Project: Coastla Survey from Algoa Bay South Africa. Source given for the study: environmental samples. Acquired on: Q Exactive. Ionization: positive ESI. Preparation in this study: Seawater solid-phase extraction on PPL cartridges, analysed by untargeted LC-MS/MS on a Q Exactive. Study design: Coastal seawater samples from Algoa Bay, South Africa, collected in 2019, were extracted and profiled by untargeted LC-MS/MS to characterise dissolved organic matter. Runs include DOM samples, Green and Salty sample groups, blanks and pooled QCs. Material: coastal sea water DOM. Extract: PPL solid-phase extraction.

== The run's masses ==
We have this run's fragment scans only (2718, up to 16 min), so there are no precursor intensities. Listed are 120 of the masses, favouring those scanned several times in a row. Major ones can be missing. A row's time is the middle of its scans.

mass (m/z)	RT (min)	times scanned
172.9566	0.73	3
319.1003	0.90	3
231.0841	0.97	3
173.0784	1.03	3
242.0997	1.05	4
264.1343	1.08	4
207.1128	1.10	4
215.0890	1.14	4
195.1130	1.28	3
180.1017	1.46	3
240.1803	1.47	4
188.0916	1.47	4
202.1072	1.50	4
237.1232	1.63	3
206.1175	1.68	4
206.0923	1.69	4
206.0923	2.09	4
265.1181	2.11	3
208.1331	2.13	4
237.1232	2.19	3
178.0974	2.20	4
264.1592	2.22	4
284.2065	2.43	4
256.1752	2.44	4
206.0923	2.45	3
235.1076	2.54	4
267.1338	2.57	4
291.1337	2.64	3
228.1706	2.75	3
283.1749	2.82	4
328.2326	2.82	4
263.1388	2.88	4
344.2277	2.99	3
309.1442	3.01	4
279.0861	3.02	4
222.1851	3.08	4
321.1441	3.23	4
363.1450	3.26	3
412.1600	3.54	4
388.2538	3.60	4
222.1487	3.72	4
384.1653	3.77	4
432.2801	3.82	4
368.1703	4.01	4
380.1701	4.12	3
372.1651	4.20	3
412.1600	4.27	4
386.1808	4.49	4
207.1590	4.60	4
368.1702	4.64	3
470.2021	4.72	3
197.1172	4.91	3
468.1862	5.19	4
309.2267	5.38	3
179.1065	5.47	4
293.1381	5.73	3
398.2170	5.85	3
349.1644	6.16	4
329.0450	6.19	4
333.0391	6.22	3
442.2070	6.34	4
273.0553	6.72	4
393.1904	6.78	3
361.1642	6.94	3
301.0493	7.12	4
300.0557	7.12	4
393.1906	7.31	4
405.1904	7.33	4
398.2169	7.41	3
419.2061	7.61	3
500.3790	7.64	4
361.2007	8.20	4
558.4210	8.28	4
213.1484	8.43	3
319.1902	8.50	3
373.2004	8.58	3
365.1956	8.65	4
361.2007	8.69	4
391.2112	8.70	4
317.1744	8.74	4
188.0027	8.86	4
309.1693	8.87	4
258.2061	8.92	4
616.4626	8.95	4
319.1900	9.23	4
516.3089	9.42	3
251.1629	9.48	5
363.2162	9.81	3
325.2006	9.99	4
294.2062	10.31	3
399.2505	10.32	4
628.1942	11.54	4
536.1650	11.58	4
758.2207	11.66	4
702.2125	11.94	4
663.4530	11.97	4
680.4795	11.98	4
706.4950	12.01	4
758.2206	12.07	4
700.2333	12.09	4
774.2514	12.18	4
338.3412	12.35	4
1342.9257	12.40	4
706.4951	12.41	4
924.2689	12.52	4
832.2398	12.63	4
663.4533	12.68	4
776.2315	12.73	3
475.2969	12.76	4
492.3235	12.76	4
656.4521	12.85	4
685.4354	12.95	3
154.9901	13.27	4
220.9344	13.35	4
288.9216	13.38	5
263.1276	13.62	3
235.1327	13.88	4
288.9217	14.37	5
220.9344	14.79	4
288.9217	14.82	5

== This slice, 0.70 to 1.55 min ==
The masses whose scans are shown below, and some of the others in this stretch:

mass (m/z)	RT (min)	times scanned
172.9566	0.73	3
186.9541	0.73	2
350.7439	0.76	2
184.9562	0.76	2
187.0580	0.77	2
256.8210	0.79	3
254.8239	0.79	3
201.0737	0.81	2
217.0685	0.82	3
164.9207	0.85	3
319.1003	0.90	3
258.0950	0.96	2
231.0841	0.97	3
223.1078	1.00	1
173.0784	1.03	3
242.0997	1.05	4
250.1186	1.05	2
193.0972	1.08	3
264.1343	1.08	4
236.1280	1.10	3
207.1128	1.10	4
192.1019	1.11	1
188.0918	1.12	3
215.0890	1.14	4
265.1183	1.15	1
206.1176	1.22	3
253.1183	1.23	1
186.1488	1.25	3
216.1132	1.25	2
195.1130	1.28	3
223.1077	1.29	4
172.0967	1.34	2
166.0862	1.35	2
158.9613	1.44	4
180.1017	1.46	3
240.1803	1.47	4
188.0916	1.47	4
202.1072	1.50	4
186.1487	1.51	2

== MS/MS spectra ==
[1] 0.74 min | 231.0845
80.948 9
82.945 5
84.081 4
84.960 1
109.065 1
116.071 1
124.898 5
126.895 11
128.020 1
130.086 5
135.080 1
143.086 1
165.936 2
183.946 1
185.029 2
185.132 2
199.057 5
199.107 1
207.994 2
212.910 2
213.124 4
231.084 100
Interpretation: Mass differences fit CH4O to 199.057. Low-mass fragments fit 84.081 C5H10N+. Commonly read as 84.081 (lysine or pipecolate immonium), though other structures fit.

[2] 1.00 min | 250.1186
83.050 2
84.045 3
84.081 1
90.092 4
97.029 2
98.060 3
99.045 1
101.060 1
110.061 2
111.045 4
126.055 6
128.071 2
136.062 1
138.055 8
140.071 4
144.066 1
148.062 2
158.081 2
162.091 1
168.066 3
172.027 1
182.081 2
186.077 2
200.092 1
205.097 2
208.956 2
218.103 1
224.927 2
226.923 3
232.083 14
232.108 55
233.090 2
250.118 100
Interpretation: Tentative composition C12H16N3O3+.
Peak formulas, by exact mass: 250.118 precursor; 232.108 C12H14N3O2+ (loss of H2O); 168.066 C8H10NO3+ (loss of C4H6N2); 140.071 C7H10NO2+; 138.055 C7H8NO2+; 128.071 C6H10NO2+; 126.055 C6H8NO2+; 111.045 C6H7O2+; 98.060 C5H8NO+; 90.092 C4H12NO+; 84.045 C4H6NO+

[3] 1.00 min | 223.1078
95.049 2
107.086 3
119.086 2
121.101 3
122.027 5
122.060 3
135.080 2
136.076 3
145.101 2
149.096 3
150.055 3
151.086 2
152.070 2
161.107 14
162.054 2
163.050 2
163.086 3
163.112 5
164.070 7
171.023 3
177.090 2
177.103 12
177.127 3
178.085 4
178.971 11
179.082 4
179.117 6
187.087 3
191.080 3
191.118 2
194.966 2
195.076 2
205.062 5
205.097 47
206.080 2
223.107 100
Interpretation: C11H15N2O3+; most likely C11H14N2O3 as [M+H]+. No structure assigned.
Peak formulas, by exact mass: 223.107 precursor; 205.097 C11H13N2O2+ (loss of H2O); 195.076 C9H11N2O3+ (loss of C2H4); 187.087 C11H11N2O+ (loss of 2 H2O); 179.117 C10H15N2O+ (loss of CO2); 179.082 C9H11N2O2+ (loss of C2H4O); 178.085 C10H12NO2+ (loss of CH3NO); 177.103 C10H13N2O+ (loss of CH2O2); 164.070 C9H10NO2+ (loss of C2H5NO); 163.086 C9H11N2O+ (loss of C2H4O2); 163.050 C8H7N2O2+ (loss of C3H8O); 162.054 C9H8NO2+ (loss of C2H7NO); 152.070 C8H10NO2+ (loss of C3H5NO); 151.086 C8H11N2O+ (loss of C3H4O2); 150.055 C8H8NO2+ (loss of C3H7NO); 136.076 C8H10NO+ (loss of C3H5NO2); 122.060 C7H8NO+; 119.086 C9H11+; 107.086 C8H11+; 95.049 C6H7O+

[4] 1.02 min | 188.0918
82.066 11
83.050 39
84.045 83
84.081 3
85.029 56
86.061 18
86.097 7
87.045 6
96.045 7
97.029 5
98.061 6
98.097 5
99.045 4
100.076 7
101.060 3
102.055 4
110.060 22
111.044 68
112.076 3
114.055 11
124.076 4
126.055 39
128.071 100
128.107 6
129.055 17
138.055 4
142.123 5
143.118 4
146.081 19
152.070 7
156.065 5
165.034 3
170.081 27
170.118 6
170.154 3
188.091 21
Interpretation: The ion is C8H14NO4+. Likely class: Organooxygen compounds.
Peak formulas, by exact mass: 188.091 precursor; 170.081 C8H12NO3+ (loss of H2O); 156.065 C7H10NO3+ (loss of CH4O); 152.070 C8H10NO2+ (loss of 2 H2O); 146.081 C6H12NO3+ (loss of C2H2O); 138.055 C7H8NO2+; 129.055 C6H9O3+ (loss of C2H5NO); 128.071 C6H10NO2+ (loss of C2H4O2); 126.055 C6H8NO2+ (loss of C2H6O2); 114.055 C5H8NO2+ (loss of C3H6O2); 111.044 C6H7O2+ (loss of C2H7NO2); 110.060 C6H8NO+ (loss of C2H6O3); 102.055 C4H8NO2+ (loss of C4H6O2); 100.076 C5H10NO+ (loss of C3H4O3); 98.097 C6H12N+ (loss of C2H2O4); 98.061 C5H8NO+ (loss of C3H6O3); 97.029 C5H5O2+ (loss of C3H9NO2); 96.045 C5H6NO+ (loss of C3H8O3); 87.045 C4H7O2+; 86.097 C5H12N+; 86.061 C4H8NO+; 85.029 C4H5O2+; 84.045 C4H6NO+; 83.050 C5H7O+; 82.066 C5H8N+

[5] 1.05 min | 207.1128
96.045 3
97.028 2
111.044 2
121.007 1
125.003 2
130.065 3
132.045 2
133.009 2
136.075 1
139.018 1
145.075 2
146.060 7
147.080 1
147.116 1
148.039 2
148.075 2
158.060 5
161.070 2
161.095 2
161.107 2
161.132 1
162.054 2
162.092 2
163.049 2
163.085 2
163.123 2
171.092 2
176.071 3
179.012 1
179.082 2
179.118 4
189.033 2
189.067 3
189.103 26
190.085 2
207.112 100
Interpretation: The ion is C11H15N2O2+.
Peak formulas, by exact mass: 207.112 precursor; 190.085 C11H12NO2+ (loss of NH3); 189.103 C11H13N2O+ (loss of H2O); 179.118 C10H15N2O+ (loss of CO); 179.082 C9H11N2O2+ (loss of C2H4); 176.071 C10H10NO2+ (loss of CH5N); 171.092 C11H11N2+ (loss of 2 H2O); 163.123 C10H15N2+ (loss of CO2); 162.092 C10H12NO+ (loss of CH3NO); 161.070 C9H9N2O+ (loss of C2H6O); 158.060 C10H8NO+; 148.075 C9H10NO+ (loss of C2H5NO); 148.039 C8H6NO2+ (loss of C3H9N); 147.080 C10H11O+ (loss of CH4N2O); 146.060 C9H8NO+ (loss of C2H7NO); 145.075 C9H9N2+ (loss of C2H6O2); 136.075 C8H10NO+ (loss of C3H5NO); 132.045 C8H6NO+ (loss of C3H9NO); 130.065 C9H8N+ (loss of C2H7NO2); 111.044 C6H7O2+ (loss of C5H8N2); 97.028 C5H5O2+; 96.045 C5H6NO+

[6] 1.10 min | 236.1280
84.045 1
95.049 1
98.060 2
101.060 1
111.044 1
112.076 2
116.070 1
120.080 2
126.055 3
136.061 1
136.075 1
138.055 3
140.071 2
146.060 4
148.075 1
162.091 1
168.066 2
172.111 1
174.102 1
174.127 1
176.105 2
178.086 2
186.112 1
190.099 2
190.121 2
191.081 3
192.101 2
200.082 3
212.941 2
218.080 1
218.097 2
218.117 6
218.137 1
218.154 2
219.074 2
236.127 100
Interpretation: The ion is C13H18NO3+.
Peak formulas, by exact mass: 236.127 precursor; 218.117 C13H16NO2+ (loss of H2O); 190.099 C12H14O2+•; 186.112 C9H16NO3+ (loss of C4H2); 178.086 C10H12NO2+ (loss of C3H6O); 174.127 C12H16N+ (loss of CH2O3); 168.066 C8H10NO3+ (loss of C5H8); 162.091 C10H12NO+ (loss of C3H6O2); 148.075 C9H10NO+ (loss of C4H8O2); 146.060 C9H8NO+ (loss of C4H10O2); 140.071 C7H10NO2+ (loss of C6H8O); 138.055 C7H8NO2+ (loss of C6H10O); 136.075 C8H10NO+; 126.055 C6H8NO2+; 120.080 C8H10N+; 116.070 C5H10NO2+; 112.076 C6H10NO+; 111.044 C6H7O2+; 101.060 C5H9O2+; 98.060 C5H8NO+; 95.049 C6H7O+; 84.045 C4H6NO+
Possible structures for C13H17NO3 [M+H]+ (probability): O=C1C=C2CC(O)C3CC2(O1)C1CCCCN31 0.14; none of these 0.86

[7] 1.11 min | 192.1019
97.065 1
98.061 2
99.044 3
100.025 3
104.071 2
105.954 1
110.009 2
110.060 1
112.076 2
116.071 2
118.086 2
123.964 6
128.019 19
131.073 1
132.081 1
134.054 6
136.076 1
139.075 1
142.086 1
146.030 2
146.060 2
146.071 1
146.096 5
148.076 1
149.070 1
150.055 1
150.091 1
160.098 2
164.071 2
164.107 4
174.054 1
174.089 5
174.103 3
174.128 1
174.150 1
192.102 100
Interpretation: Tentative composition C11H14NO2+.

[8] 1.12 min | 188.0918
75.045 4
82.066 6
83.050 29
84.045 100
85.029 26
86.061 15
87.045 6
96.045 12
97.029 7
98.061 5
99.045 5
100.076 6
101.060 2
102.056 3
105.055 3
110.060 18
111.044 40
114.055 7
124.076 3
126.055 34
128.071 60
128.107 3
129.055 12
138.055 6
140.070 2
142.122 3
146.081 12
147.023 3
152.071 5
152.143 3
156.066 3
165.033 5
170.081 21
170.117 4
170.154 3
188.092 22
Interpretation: The ion is C8H14NO4+. Likely class: Organooxygen compounds. Possibly formed in the source.
Peak formulas, by exact mass: 188.092 precursor; 170.081 C8H12NO3+ (loss of H2O); 152.071 C8H10NO2+ (loss of 2 H2O); 146.081 C6H12NO3+ (loss of C2H2O); 138.055 C7H8NO2+; 129.055 C6H9O3+ (loss of C2H5NO); 128.071 C6H10NO2+ (loss of C2H4O2); 126.055 C6H8NO2+ (loss of C2H6O2); 114.055 C5H8NO2+ (loss of C3H6O2); 111.044 C6H7O2+ (loss of C2H7NO2); 110.060 C6H8NO+ (loss of C2H6O3); 100.076 C5H10NO+ (loss of C3H4O3); 99.045 C5H7O2+ (loss of C3H7NO2); 98.061 C5H8NO+ (loss of C3H6O3); 97.029 C5H5O2+ (loss of C3H9NO2); 96.045 C5H6NO+ (loss of C3H8O3); 87.045 C4H7O2+; 86.061 C4H8NO+; 85.029 C4H5O2+; 84.045 C4H6NO+; 83.050 C5H7O+; 82.066 C5H8N+; 75.045 C3H7O2+

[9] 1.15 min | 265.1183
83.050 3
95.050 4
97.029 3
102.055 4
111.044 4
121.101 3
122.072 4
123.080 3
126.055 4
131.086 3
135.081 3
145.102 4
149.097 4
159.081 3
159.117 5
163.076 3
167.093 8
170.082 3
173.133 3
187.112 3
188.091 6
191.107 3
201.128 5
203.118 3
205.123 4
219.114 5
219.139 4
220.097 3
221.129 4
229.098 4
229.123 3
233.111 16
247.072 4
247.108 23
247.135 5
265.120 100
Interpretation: Mass differences fit H2O to 247.108, 2 H2O to 229.098, CO2 to 221.129, CH2O2 to 219.114. Low-mass fragments fit 173.133 C13H17+, 170.082 C8H12NO3+, 131.086 C10H11+, 126.055 C6H8NO2+, 122.072 C6H8N3+, 111.044 C6H7O2+, 102.055 C4H8NO2+, 97.029 C5H5O2+.

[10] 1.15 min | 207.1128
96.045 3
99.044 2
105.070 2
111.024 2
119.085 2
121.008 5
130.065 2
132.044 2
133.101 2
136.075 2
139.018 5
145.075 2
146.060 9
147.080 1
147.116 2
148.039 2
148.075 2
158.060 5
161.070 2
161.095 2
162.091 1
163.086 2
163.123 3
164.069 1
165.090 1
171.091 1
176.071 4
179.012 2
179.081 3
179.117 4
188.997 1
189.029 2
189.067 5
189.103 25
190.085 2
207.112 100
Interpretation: The ion is C11H15N2O2+.
Peak formulas, by exact mass: 207.112 precursor; 190.085 C11H12NO2+ (loss of NH3); 189.103 C11H13N2O+ (loss of H2O); 179.117 C10H15N2O+ (loss of CO); 179.081 C9H11N2O2+ (loss of C2H4); 176.071 C10H10NO2+ (loss of CH5N); 171.091 C11H11N2+ (loss of 2 H2O); 165.090 C10H13O2+ (loss of CH2N2); 163.123 C10H15N2+ (loss of CO2); 163.086 C9H11N2O+ (loss of C2H4O); 162.091 C10H12NO+ (loss of CH3NO); 161.070 C9H9N2O+ (loss of C2H6O); 158.060 C10H8NO+; 148.075 C9H10NO+ (loss of C2H5NO); 148.039 C8H6NO2+ (loss of C3H9N); 147.080 C10H11O+ (loss of CH4N2O); 146.060 C9H8NO+ (loss of C2H7NO); 145.075 C9H9N2+ (loss of C2H6O2); 136.075 C8H10NO+ (loss of C3H5NO); 132.044 C8H6NO+ (loss of C3H9NO); 130.065 C9H8N+ (loss of C2H7NO2); 119.085 C9H11+ (loss of C2H4N2O2); 105.070 C8H9+; 99.044 C5H7O2+; 96.045 C5H6NO+

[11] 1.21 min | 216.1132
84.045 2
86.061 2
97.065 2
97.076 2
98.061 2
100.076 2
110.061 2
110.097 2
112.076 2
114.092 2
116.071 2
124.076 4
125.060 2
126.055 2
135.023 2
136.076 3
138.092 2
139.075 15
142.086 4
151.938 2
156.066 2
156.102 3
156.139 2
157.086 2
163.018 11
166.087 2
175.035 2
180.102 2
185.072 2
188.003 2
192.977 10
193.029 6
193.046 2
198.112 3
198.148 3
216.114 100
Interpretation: Mass differences fit CH5N to 185.072. Low-mass fragments fit 136.076 C8H10NO+, 100.076 C5H10NO+, 97.076 C5H9N2+, 97.065 C6H9O+, 86.061 C4H8NO+, 84.045 C4H6NO+. Commonly read as 136.076 (tyrosine immonium), 84.045 (glutamate or glutamine fragment), though other structures fit.

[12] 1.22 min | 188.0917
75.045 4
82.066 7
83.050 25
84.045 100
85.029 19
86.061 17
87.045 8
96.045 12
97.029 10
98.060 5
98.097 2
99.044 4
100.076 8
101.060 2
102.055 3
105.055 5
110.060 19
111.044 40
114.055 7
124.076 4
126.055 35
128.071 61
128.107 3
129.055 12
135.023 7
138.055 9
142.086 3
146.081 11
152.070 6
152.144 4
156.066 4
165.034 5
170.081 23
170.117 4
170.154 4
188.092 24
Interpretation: The ion is C8H14NO4+. Likely class: Organooxygen compounds.
Peak formulas, by exact mass: 188.092 precursor; 170.081 C8H12NO3+ (loss of H2O); 152.070 C8H10NO2+ (loss of 2 H2O); 146.081 C6H12NO3+ (loss of C2H2O); 138.055 C7H8NO2+; 129.055 C6H9O3+ (loss of C2H5NO); 128.071 C6H10NO2+ (loss of C2H4O2); 126.055 C6H8NO2+ (loss of C2H6O2); 114.055 C5H8NO2+ (loss of C3H6O2); 111.044 C6H7O2+ (loss of C2H7NO2); 110.060 C6H8NO+ (loss of C2H6O3); 105.055 C4H9O3+ (loss of C4H5NO); 100.076 C5H10NO+ (loss of C3H4O3); 99.044 C5H7O2+ (loss of C3H7NO2); 98.060 C5H8NO+ (loss of C3H6O3); 97.029 C5H5O2+ (loss of C3H9NO2); 96.045 C5H6NO+ (loss of C3H8O3); 87.045 C4H7O2+; 86.061 C4H8NO+; 85.029 C4H5O2+; 84.045 C4H6NO+; 83.050 C5H7O+; 82.066 C5H8N+; 75.045 C3H7O2+

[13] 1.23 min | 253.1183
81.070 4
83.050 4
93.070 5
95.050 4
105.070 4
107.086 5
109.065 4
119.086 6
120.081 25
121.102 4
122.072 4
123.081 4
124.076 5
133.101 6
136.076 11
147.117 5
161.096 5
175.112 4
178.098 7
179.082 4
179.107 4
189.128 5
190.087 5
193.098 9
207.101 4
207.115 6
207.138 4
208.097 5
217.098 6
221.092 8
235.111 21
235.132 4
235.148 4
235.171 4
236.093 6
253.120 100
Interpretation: C12H17N2O4+; most likely C12H16N2O4 as [M+H]+. No structure assigned.
Peak formulas, by exact mass: 253.120 precursor; 221.092 C11H13N2O3+ (loss of CH4O); 217.098 C12H13N2O2+ (loss of 2 H2O); 208.097 C11H14NO3+ (loss of CH3NO); 193.098 C10H13N2O2+ (loss of C2H4O2); 190.087 C11H12NO2+ (loss of CH5NO2); 179.107 C11H15O2+ (loss of CH2N2O2); 179.082 C9H11N2O2+ (loss of C3H6O2); 178.098 C11H14O2+•; 147.117 C11H15+; 136.076 C8H10NO+; 124.076 C7H10NO+; 122.072 C8H10O+•; 120.081 C8H10N+; 119.086 C9H11+; 109.065 C7H9O+; 107.086 C8H11+; 105.070 C8H9+; 95.050 C6H7O+; 93.070 C7H9+; 83.050 C5H7O+; 81.070 C6H9+

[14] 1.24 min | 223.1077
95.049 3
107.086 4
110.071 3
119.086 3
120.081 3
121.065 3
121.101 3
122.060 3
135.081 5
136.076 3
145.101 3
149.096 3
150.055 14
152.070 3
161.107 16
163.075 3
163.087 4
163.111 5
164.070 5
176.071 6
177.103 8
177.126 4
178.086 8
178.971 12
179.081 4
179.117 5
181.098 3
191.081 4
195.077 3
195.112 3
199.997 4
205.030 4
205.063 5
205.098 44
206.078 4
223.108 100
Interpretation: C11H15N2O3+; most likely C11H14N2O3 as [M+H]+. No structure assigned.
Peak formulas, by exact mass: 223.108 precursor; 205.098 C11H13N2O2+ (loss of H2O); 195.112 C10H15N2O2+ (loss of CO); 195.077 C9H11N2O3+ (loss of C2H4); 191.081 C10H11N2O2+ (loss of CH4O); 181.098 C9H13N2O2+ (loss of C2H2O); 179.117 C10H15N2O+ (loss of CO2); 179.081 C9H11N2O2+ (loss of C2H4O); 178.086 C10H12NO2+ (loss of CH3NO); 177.103 C10H13N2O+ (loss of CH2O2); 176.071 C10H10NO2+ (loss of CH5NO); 164.070 C9H10NO2+ (loss of C2H5NO); 163.087 C9H11N2O+ (loss of C2H4O2); 163.075 C10H11O2+ (loss of CH4N2O); 152.070 C8H10NO2+ (loss of C3H5NO); 150.055 C8H8NO2+ (loss of C3H7NO); 136.076 C8H10NO+ (loss of C3H5NO2); 122.060 C7H8NO+; 121.065 C8H9O+; 120.081 C8H10N+; 119.086 C9H11+; 107.086 C8H11+; 95.049 C6H7O+

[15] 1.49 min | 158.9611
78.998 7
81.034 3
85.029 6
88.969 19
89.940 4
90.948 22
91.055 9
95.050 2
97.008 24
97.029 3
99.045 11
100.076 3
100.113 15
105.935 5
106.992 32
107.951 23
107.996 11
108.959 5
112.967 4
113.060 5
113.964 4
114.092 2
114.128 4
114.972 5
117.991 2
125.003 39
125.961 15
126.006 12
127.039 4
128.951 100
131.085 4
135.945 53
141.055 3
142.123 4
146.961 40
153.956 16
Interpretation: Likely inorganic or metal-containing ion.

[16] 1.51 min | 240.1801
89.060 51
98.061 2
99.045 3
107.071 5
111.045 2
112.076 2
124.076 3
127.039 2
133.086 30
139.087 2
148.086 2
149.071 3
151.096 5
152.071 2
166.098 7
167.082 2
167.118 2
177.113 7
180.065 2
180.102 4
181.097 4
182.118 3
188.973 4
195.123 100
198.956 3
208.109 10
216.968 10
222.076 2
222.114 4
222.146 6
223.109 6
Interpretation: Tentatively 3,6,9,12-Tetraoxatetradecan-1-ol, CCOCCOCCOCCOCCO (C10H22O5, [M+NH4]+). Likely class: Organooxygen compounds.
Peak formulas, by exact mass: 195.123 C8H19O5+ (loss of C2H7N); 177.113 C8H17O4+; 151.096 C6H15O4+ (loss of C4H11NO); 107.071 C4H11O3+; 89.060 C4H9O2+
Possible structures for C10H22O5 [M+NH4]+ (probability): 3,6,9,12-Tetraoxatetradecan-1-ol, CCOCCOCCOCCOCCO 0.58; 2-[2-[2-(1-ethoxyethoxy)ethoxy]ethoxy]ethanol, CCOC(C)OCCOCCOCCO 0.03; none of these 0.39

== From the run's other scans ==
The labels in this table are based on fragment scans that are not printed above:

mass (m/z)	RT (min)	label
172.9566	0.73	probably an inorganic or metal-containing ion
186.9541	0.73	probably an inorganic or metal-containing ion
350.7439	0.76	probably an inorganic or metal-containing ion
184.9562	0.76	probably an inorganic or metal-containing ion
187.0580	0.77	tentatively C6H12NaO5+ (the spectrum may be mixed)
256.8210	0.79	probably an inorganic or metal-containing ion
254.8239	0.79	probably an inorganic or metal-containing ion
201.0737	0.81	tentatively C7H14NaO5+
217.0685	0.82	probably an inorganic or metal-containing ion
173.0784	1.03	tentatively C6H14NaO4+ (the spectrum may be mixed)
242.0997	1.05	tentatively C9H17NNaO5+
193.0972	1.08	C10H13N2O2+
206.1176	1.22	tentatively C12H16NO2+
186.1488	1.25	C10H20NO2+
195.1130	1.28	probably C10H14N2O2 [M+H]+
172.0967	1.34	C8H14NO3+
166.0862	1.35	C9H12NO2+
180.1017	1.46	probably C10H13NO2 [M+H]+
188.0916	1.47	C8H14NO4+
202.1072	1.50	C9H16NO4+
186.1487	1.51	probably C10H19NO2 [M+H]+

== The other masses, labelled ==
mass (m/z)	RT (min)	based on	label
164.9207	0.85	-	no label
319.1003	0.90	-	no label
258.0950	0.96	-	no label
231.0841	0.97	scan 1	no label
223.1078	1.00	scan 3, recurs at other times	probably C11H14N2O3 [M+H]+ (perhaps background, or a peak's tail)
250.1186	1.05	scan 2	tentatively C12H16N3O3+
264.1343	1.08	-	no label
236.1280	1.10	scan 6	C13H18NO3+
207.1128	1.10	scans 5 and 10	C11H15N2O2+
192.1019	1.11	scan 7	tentatively C11H14NO2+
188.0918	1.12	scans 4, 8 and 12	C8H14NO4+
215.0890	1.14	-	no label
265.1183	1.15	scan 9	no label
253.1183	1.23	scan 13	probably C12H16N2O4 [M+H]+
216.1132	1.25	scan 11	no label
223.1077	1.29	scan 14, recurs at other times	probably C11H14N2O3 [M+H]+ (perhaps background, or a peak's tail)
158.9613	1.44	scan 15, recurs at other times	probably an inorganic or metal-containing ion (perhaps background, or a peak's tail)
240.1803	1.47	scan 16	tentatively 3,6,9,12-Tetraoxatetradecan-1-ol, C10H22O5 [M+NH4]+, usually a lab contaminant